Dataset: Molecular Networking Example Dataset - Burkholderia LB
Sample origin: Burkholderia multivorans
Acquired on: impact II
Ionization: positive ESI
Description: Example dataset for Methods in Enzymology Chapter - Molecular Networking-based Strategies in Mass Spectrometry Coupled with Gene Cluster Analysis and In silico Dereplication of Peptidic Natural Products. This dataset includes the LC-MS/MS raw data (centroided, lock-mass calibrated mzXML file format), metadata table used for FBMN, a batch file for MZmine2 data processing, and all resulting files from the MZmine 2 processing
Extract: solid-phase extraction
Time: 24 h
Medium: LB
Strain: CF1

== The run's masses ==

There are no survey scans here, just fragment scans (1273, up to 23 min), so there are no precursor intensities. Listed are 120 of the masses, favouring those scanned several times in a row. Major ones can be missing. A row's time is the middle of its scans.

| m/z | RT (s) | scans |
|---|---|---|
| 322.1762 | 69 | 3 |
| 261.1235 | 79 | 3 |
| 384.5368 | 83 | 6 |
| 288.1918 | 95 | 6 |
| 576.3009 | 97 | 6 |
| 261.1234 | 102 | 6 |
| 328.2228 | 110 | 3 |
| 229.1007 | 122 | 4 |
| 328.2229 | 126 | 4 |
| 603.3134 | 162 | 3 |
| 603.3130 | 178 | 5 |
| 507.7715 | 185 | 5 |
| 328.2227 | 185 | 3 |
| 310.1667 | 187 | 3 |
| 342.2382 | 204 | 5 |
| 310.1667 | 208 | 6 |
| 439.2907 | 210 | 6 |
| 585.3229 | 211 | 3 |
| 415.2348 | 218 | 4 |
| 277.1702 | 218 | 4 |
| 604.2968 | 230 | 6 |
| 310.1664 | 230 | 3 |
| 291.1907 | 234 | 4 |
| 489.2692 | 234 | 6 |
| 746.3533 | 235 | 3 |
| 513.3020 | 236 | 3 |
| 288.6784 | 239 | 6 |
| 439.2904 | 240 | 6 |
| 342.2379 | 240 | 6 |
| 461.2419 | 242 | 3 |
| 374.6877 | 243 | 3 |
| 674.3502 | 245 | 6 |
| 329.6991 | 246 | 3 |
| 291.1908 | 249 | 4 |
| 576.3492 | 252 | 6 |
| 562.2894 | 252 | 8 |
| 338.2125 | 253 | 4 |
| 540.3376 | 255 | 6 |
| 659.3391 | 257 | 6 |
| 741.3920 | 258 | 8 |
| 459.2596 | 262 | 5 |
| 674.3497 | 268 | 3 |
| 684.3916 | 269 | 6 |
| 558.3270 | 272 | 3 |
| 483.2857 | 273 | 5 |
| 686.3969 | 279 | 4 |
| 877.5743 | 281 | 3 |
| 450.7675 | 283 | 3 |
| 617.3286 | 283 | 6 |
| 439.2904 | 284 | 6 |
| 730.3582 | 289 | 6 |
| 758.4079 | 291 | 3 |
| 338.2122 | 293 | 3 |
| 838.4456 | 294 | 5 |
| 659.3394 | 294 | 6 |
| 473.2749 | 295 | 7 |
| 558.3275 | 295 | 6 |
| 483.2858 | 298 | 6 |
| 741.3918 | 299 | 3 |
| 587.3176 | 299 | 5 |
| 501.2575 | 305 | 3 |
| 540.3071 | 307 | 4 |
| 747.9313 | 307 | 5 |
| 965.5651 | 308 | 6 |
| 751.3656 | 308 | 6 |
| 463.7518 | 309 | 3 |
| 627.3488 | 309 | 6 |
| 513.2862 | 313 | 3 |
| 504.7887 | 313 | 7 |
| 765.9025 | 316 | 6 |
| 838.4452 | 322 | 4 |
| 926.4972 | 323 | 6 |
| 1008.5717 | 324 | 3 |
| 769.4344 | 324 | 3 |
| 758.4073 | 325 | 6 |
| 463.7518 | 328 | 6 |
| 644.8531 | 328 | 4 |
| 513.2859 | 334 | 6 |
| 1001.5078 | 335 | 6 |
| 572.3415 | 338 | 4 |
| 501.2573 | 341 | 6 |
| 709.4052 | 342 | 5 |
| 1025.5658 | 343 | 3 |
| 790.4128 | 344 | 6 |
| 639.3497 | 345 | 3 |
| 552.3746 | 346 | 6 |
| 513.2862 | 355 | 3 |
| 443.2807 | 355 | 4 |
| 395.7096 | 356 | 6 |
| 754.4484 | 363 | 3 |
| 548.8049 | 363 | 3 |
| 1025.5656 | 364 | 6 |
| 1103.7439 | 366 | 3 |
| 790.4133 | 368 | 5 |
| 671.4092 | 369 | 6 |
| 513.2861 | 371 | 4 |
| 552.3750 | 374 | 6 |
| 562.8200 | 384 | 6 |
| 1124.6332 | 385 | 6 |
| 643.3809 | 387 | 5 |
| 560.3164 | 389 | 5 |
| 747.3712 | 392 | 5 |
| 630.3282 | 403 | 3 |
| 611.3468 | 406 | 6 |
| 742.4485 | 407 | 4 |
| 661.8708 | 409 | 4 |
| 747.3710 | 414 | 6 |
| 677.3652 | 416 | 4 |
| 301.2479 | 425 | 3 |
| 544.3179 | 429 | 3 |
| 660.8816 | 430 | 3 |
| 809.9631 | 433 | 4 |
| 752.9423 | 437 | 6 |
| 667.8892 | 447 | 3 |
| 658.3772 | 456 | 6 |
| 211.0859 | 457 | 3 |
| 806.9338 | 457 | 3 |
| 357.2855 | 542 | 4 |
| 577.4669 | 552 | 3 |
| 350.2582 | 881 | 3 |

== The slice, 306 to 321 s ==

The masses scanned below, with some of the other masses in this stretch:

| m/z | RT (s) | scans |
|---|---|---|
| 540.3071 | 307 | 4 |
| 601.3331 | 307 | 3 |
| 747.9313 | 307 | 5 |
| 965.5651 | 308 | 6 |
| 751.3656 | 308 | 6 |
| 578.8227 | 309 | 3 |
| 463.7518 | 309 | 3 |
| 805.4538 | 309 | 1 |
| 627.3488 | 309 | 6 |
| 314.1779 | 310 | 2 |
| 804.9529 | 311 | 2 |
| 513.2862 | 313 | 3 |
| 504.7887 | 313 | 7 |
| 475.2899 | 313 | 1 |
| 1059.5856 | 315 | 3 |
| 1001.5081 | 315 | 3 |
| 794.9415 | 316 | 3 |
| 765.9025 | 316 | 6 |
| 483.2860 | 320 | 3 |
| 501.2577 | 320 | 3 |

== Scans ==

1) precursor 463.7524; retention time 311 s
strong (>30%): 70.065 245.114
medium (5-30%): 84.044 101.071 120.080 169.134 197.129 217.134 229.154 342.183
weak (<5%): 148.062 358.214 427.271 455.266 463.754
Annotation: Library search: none. Formula: undetermined. Low-mass fragments fit 101.071 C4H9N2O+, 70.065 C4H8N+.

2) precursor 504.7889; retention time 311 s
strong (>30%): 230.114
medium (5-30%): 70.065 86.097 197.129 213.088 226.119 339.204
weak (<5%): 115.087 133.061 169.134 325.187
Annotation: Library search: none. Formula: undetermined. Low-mass fragments fit 86.097 C5H12N+, 70.065 C4H8N+.

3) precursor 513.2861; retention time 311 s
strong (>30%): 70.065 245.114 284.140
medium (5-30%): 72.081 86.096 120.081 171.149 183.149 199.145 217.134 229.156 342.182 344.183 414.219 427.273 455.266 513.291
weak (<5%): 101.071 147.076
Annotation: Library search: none. Formula: undetermined. Low-mass fragments fit 86.096 C5H12N+, 72.081 C4H10N+, 70.065 C4H8N+.

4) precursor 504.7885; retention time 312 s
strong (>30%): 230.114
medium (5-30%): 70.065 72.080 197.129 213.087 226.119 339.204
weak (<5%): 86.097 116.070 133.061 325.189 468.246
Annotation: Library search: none. Formula: undetermined. Low-mass fragments fit 72.080 C4H10N+, 70.065 C4H8N+.

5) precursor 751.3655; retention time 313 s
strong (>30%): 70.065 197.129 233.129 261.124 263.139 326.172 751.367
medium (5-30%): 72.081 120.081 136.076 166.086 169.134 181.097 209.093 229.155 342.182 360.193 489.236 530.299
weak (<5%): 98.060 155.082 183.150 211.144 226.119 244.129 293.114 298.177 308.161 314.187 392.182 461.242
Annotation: [M+H]+ of C38H50N6O10; probably CC(C)C(NC(=O)C1CCCN1C(=O)C(N)Cc1ccc(O)cc1)C(=O)NC(CCC(=O)O)C(=O)N1CCCC1C(=O)NC(Cc1ccccc1)C(=O)O or a near isomer. Estimated probability 0.71.
Peak assignments: 751.367 C38H51N6O10+ precursor | 263.139 C14H19N2O3+ | 261.124 C14H17N2O3+ | 233.129 C13H17N2O2+ | 229.155 C11H21N2O3+ | 226.119 C10H16N3O3+ | 209.093 C10H13N2O3+ | 197.129 C10H17N2O2+ | 181.097 C9H13N2O2+ | 169.134 C9H17N2O+ | 166.086 C9H12NO2+ | 155.082 C7H11N2O2+ | 136.076 C8H10NO+ | 120.081 C8H10N+ | 72.081 C4H10N+ | 70.065 C4H8N+

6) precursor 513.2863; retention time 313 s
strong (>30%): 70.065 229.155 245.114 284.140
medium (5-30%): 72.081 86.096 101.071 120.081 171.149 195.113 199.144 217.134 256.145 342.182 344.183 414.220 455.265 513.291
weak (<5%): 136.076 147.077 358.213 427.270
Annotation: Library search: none. Formula: undetermined. Low-mass fragments fit 120.081 C8H10N+, 101.071 C4H9N2O+, 86.096 C5H12N+, 72.081 C4H10N+, 70.065 C4H8N+.

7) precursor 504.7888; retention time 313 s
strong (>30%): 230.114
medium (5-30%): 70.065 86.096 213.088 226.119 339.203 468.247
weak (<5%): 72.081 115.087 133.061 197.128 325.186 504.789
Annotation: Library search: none. Formula: undetermined. Low-mass fragments fit 86.096 C5H12N+, 70.065 C4H8N+.

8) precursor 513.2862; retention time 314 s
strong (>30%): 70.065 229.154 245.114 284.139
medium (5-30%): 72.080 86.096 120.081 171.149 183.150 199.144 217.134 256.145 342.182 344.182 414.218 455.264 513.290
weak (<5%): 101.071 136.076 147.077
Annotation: Tentative composition C26H37N6O5+. The call may need more than this one scan. Estimated probability 0.54.
Structure candidates for C26H36N6O5 [M+H]+, most likely first: Angiotensin I/II (5-8), CCC(C)C(N)C(=O)NC(Cc1cnc[nH]1)C(=O)N1CCCC1C(=O)NC(Cc1ccccc1)C(=O)O: 0.24 | other: 0.76
Peak assignments: 455.264 C25H35N4O4+ | 344.182 C20H26NO4+ | 284.139 C16H18N3O2+ | 256.145 C15H18N3O+ | 229.154 C11H21N2O3+ | 217.134 C13H17N2O+ | 199.144 C10H19N2O2+ | 171.149 C9H19N2O+ | 147.077 C5H11N2O3+ | 120.081 C8H10N+ | 101.071 C4H9N2O+ | 86.096 C5H12N+ | 72.080 C4H10N+ | 70.065 C4H8N+

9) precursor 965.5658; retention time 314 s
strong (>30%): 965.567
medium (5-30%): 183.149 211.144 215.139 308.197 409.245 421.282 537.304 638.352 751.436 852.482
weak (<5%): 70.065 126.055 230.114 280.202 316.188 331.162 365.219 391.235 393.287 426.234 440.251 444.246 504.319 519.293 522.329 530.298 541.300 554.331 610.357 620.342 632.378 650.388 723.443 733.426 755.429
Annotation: Tentatively CCC(C)C(N)C(=O)N1CCCC1C(=O)N1CCCC1C(=O)NC(CC(C)C)C(=O)NC(C(=O)NC(CCC(N)=O)C(=O)NC(C(=O)N1CCCC1C(=O)NC(C(=O)O)C(C)C)C(C)O)C(C)O or a related isomer (C45H76N10O13, [M+H]+). Estimated probability 0.50.
Peak assignments: 965.567 C45H77N10O13+ precursor | 308.197 C16H26N3O3+ | 280.202 C15H26N3O2+ | 215.139 C10H19N2O3+ | 211.144 C11H19N2O2+ | 126.055 C6H8NO2+ | 70.065 C4H8N+

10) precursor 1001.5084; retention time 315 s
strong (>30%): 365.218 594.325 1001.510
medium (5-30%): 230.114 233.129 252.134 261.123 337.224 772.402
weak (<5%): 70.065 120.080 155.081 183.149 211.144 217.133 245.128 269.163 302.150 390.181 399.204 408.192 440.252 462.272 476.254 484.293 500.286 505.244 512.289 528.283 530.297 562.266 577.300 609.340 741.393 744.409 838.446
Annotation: Tentatively CCC(C)C(NC(=O)C1CCCN1C(=O)CNC(=O)C1CCCN1C(=O)C(Cc1ccccc1)NC(=O)C1CCCN1C(=O)C(N)Cc1ccc(O)cc1)C(=O)N1CCCC1C(=O)NC(CC(N)=O)C(=O)O or a related isomer (C50H68N10O12, [M+H]+). Estimated probability 0.51. Likely class: Carboxylic acids and derivatives.
Structure candidates for C50H68N10O12 [M+H]+, most likely first: CCC(C)C(NC(=O)C1CCCN1C(=O)CNC(=O)C1CCCN1C(=O)C(Cc1ccccc1)NC(=O)C1CCCN1C(=O)C(N)Cc1ccc(O)cc1)C(=O)N1CCCC1C(=O)NC(CC(N)=O)C(=O)O: 0.38 | other: 0.62
Peak assignments: 1001.510 C50H69N10O12+ precursor | 261.123 C14H17N2O3+ | 252.134 C12H18N3O3+ | 233.129 C13H17N2O2+ | 217.133 C13H17N2O+ | 211.144 C11H19N2O2+ | 155.081 C7H11N2O2+ | 120.080 C8H10N+ | 70.065 C4H8N+

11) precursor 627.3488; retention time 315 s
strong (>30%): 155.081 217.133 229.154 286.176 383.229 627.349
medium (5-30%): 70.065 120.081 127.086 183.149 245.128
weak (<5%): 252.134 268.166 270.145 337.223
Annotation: [M+H]+ of C32H46N6O7; probably Isoleucine, L-prolyl-phenylalanyl-prolylglycyl-prolyl-, CCC(C)C(NC(=O)C1CCCN1C(=O)CNC(=O)C1CCCN1C(=O)C(Cc1ccccc1)NC(=O)C1CCCN1)C(=O)O or a near isomer. Estimated probability 0.71. Likely class: Polypeptides.
Peak assignments: 627.349 C32H47N6O7+ precursor | 286.176 C13H24N3O4+ | 270.145 C12H20N3O4+ | 252.134 C12H18N3O3+ | 245.128 C14H17N2O2+ | 229.154 C11H21N2O3+ | 217.133 C13H17N2O+ | 155.081 C7H11N2O2+ | 127.086 C6H11N2O+ | 120.081 C8H10N+ | 70.065 C4H8N+

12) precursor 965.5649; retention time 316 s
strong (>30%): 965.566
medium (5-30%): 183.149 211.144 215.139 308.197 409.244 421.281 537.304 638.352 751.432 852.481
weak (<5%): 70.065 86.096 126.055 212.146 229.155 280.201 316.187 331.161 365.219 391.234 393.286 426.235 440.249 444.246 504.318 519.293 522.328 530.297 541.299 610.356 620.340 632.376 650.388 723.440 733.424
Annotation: Tentatively CCC(C)C(N)C(=O)N1CCCC1C(=O)N1CCCC1C(=O)NC(CC(C)C)C(=O)NC(C(=O)NC(CCC(N)=O)C(=O)NC(C(=O)N1CCCC1C(=O)NC(C(=O)O)C(C)C)C(C)O)C(C)O or a related isomer (C45H76N10O13, [M+H]+). Estimated probability 0.50. Likely class: Polypeptides.
Peak assignments: 965.566 C45H77N10O13+ precursor | 229.155 C11H21N2O3+ | 215.139 C10H19N2O3+ | 211.144 C11H19N2O2+ | 126.055 C6H8NO2+ | 86.096 C5H12N+ | 70.065 C4H8N+

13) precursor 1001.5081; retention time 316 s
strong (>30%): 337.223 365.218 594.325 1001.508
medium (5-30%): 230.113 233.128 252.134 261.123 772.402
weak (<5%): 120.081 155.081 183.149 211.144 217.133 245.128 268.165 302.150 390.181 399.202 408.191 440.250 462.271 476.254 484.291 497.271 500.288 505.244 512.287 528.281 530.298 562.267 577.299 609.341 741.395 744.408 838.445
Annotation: Tentatively CCC(C)C(NC(=O)C1CCCN1C(=O)CNC(=O)C1CCCN1C(=O)C(Cc1ccccc1)NC(=O)C1CCCN1C(=O)C(N)Cc1ccc(O)cc1)C(=O)N1CCCC1C(=O)NC(CC(N)=O)C(=O)O or a related isomer (C50H68N10O12, [M+H]+). Estimated probability 0.51. Likely class: Carboxylic acids and derivatives.
Structure candidates for C50H68N10O12 [M+H]+, most likely first: CCC(C)C(NC(=O)C1CCCN1C(=O)CNC(=O)C1CCCN1C(=O)C(Cc1ccccc1)NC(=O)C1CCCN1C(=O)C(N)Cc1ccc(O)cc1)C(=O)N1CCCC1C(=O)NC(CC(N)=O)C(=O)O: 0.38 | other: 0.62
Peak assignments: 1001.508 C50H69N10O12+ precursor | 261.123 C14H17N2O3+ | 252.134 C12H18N3O3+ | 233.128 C13H17N2O2+ | 217.133 C13H17N2O+ | 211.144 C11H19N2O2+ | 155.081 C7H11N2O2+ | 120.081 C8H10N+

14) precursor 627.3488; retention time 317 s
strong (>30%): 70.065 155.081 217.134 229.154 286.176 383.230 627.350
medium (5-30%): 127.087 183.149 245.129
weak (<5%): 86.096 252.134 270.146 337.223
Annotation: [M+H]+ of C32H46N6O7; probably Isoleucine, L-prolyl-phenylalanyl-prolylglycyl-prolyl-, CCC(C)C(NC(=O)C1CCCN1C(=O)CNC(=O)C1CCCN1C(=O)C(Cc1ccccc1)NC(=O)C1CCCN1)C(=O)O or a near isomer. Estimated probability 0.71. Likely class: Polypeptides.
Peak assignments: 627.350 C32H47N6O7+ precursor | 286.176 C13H24N3O4+ | 270.146 C12H20N3O4+ | 252.134 C12H18N3O3+ | 245.129 C14H17N2O2+ | 229.154 C11H21N2O3+ | 217.134 C13H17N2O+ | 155.081 C7H11N2O2+ | 127.087 C6H11N2O+ | 70.065 C4H8N+

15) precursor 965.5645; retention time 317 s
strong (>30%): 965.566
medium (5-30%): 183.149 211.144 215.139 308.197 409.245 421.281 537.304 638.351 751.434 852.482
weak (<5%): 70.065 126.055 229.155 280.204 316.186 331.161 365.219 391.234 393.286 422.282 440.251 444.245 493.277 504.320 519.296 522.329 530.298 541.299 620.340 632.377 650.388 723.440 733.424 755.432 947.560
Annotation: C45H77N10O13+; most likely C45H76N10O13 as [M+H]+. No structure assigned. Estimated probability 0.85.
Structure candidates for C45H76N10O13 [M+H]+, most likely first: CCC(C)C(N)C(=O)N1CCCC1C(=O)N1CCCC1C(=O)NC(CC(C)C)C(=O)NC(C(=O)NC(CCC(N)=O)C(=O)NC(C(=O)N1CCCC1C(=O)NC(C(=O)O)C(C)C)C(C)O)C(C)O: 0.51 | other: 0.49
Peak assignments: 965.566 C45H77N10O13+ precursor | 947.560 C45H75N10O12+ | 229.155 C11H21N2O3+ | 215.139 C10H19N2O3+ | 211.144 C11H19N2O2+ | 126.055 C6H8NO2+ | 70.065 C4H8N+

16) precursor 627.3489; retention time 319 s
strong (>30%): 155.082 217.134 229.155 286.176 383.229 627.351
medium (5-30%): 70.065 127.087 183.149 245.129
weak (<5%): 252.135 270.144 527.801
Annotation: [M+H]+ of C32H46N6O7; probably Isoleucine, L-prolyl-phenylalanyl-prolylglycyl-prolyl-, CCC(C)C(NC(=O)C1CCCN1C(=O)CNC(=O)C1CCCN1C(=O)C(Cc1ccccc1)NC(=O)C1CCCN1)C(=O)O or a near isomer. Estimated probability 0.71. Likely class: Polypeptides.
Peak assignments: 627.351 C32H47N6O7+ precursor | 286.176 C13H24N3O4+ | 270.144 C12H20N3O4+ | 252.135 C12H18N3O3+ | 245.129 C14H17N2O2+ | 229.155 C11H21N2O3+ | 217.134 C13H17N2O+ | 155.082 C7H11N2O2+ | 127.087 C6H11N2O+ | 70.065 C4H8N+

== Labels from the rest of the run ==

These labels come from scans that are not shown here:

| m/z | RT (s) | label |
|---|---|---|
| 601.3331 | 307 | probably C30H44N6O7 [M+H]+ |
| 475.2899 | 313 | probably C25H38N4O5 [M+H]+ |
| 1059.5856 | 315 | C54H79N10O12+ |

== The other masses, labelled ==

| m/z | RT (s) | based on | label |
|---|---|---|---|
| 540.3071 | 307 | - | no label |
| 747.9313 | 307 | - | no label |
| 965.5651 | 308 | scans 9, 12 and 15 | tentatively CCC(C)C(N)C(=O)N1CCCC1C(=O)N1CCCC1C(=O)NC(CC(C)C)C(=O)NC(C(=O)NC(CCC(N)=O)C(=O)NC(C(=O)N1CCCC1C(=O)NC(C(=O)O)C(C)C)C(C)O)C(C)O or an isomer, C45H76N10O13 [M+H]+ |
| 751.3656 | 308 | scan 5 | likely CC(C)C(NC(=O)C1CCCN1C(=O)C(N)Cc1ccc(O)cc1)C(=O)NC(CCC(=O)O)C(=O)N1CCCC1C(=O)NC(Cc1ccccc1)C(=O)O or an isomer, C38H50N6O10 [M+H]+ |
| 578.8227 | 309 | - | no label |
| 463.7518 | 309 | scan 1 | no label |
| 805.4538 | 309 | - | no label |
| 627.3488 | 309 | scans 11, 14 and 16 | likely Isoleucine, L-prolyl-phenylalanyl-prolylglycyl-prolyl- or an isomer, C32H46N6O7 [M+H]+ |
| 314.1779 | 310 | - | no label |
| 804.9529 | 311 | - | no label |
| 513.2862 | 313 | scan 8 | tentatively C26H37N6O5+ |
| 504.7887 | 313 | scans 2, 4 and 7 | no label |
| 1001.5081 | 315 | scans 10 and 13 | tentatively CCC(C)C(NC(=O)C1CCCN1C(=O)CNC(=O)C1CCCN1C(=O)C(Cc1ccccc1)NC(=O)C1CCCN1C(=O)C(N)Cc1ccc(O)cc1)C(=O)N1CCCC1C(=O)NC(CC(N)=O)C(=O)O or an isomer, C50H68N10O12 [M+H]+ |
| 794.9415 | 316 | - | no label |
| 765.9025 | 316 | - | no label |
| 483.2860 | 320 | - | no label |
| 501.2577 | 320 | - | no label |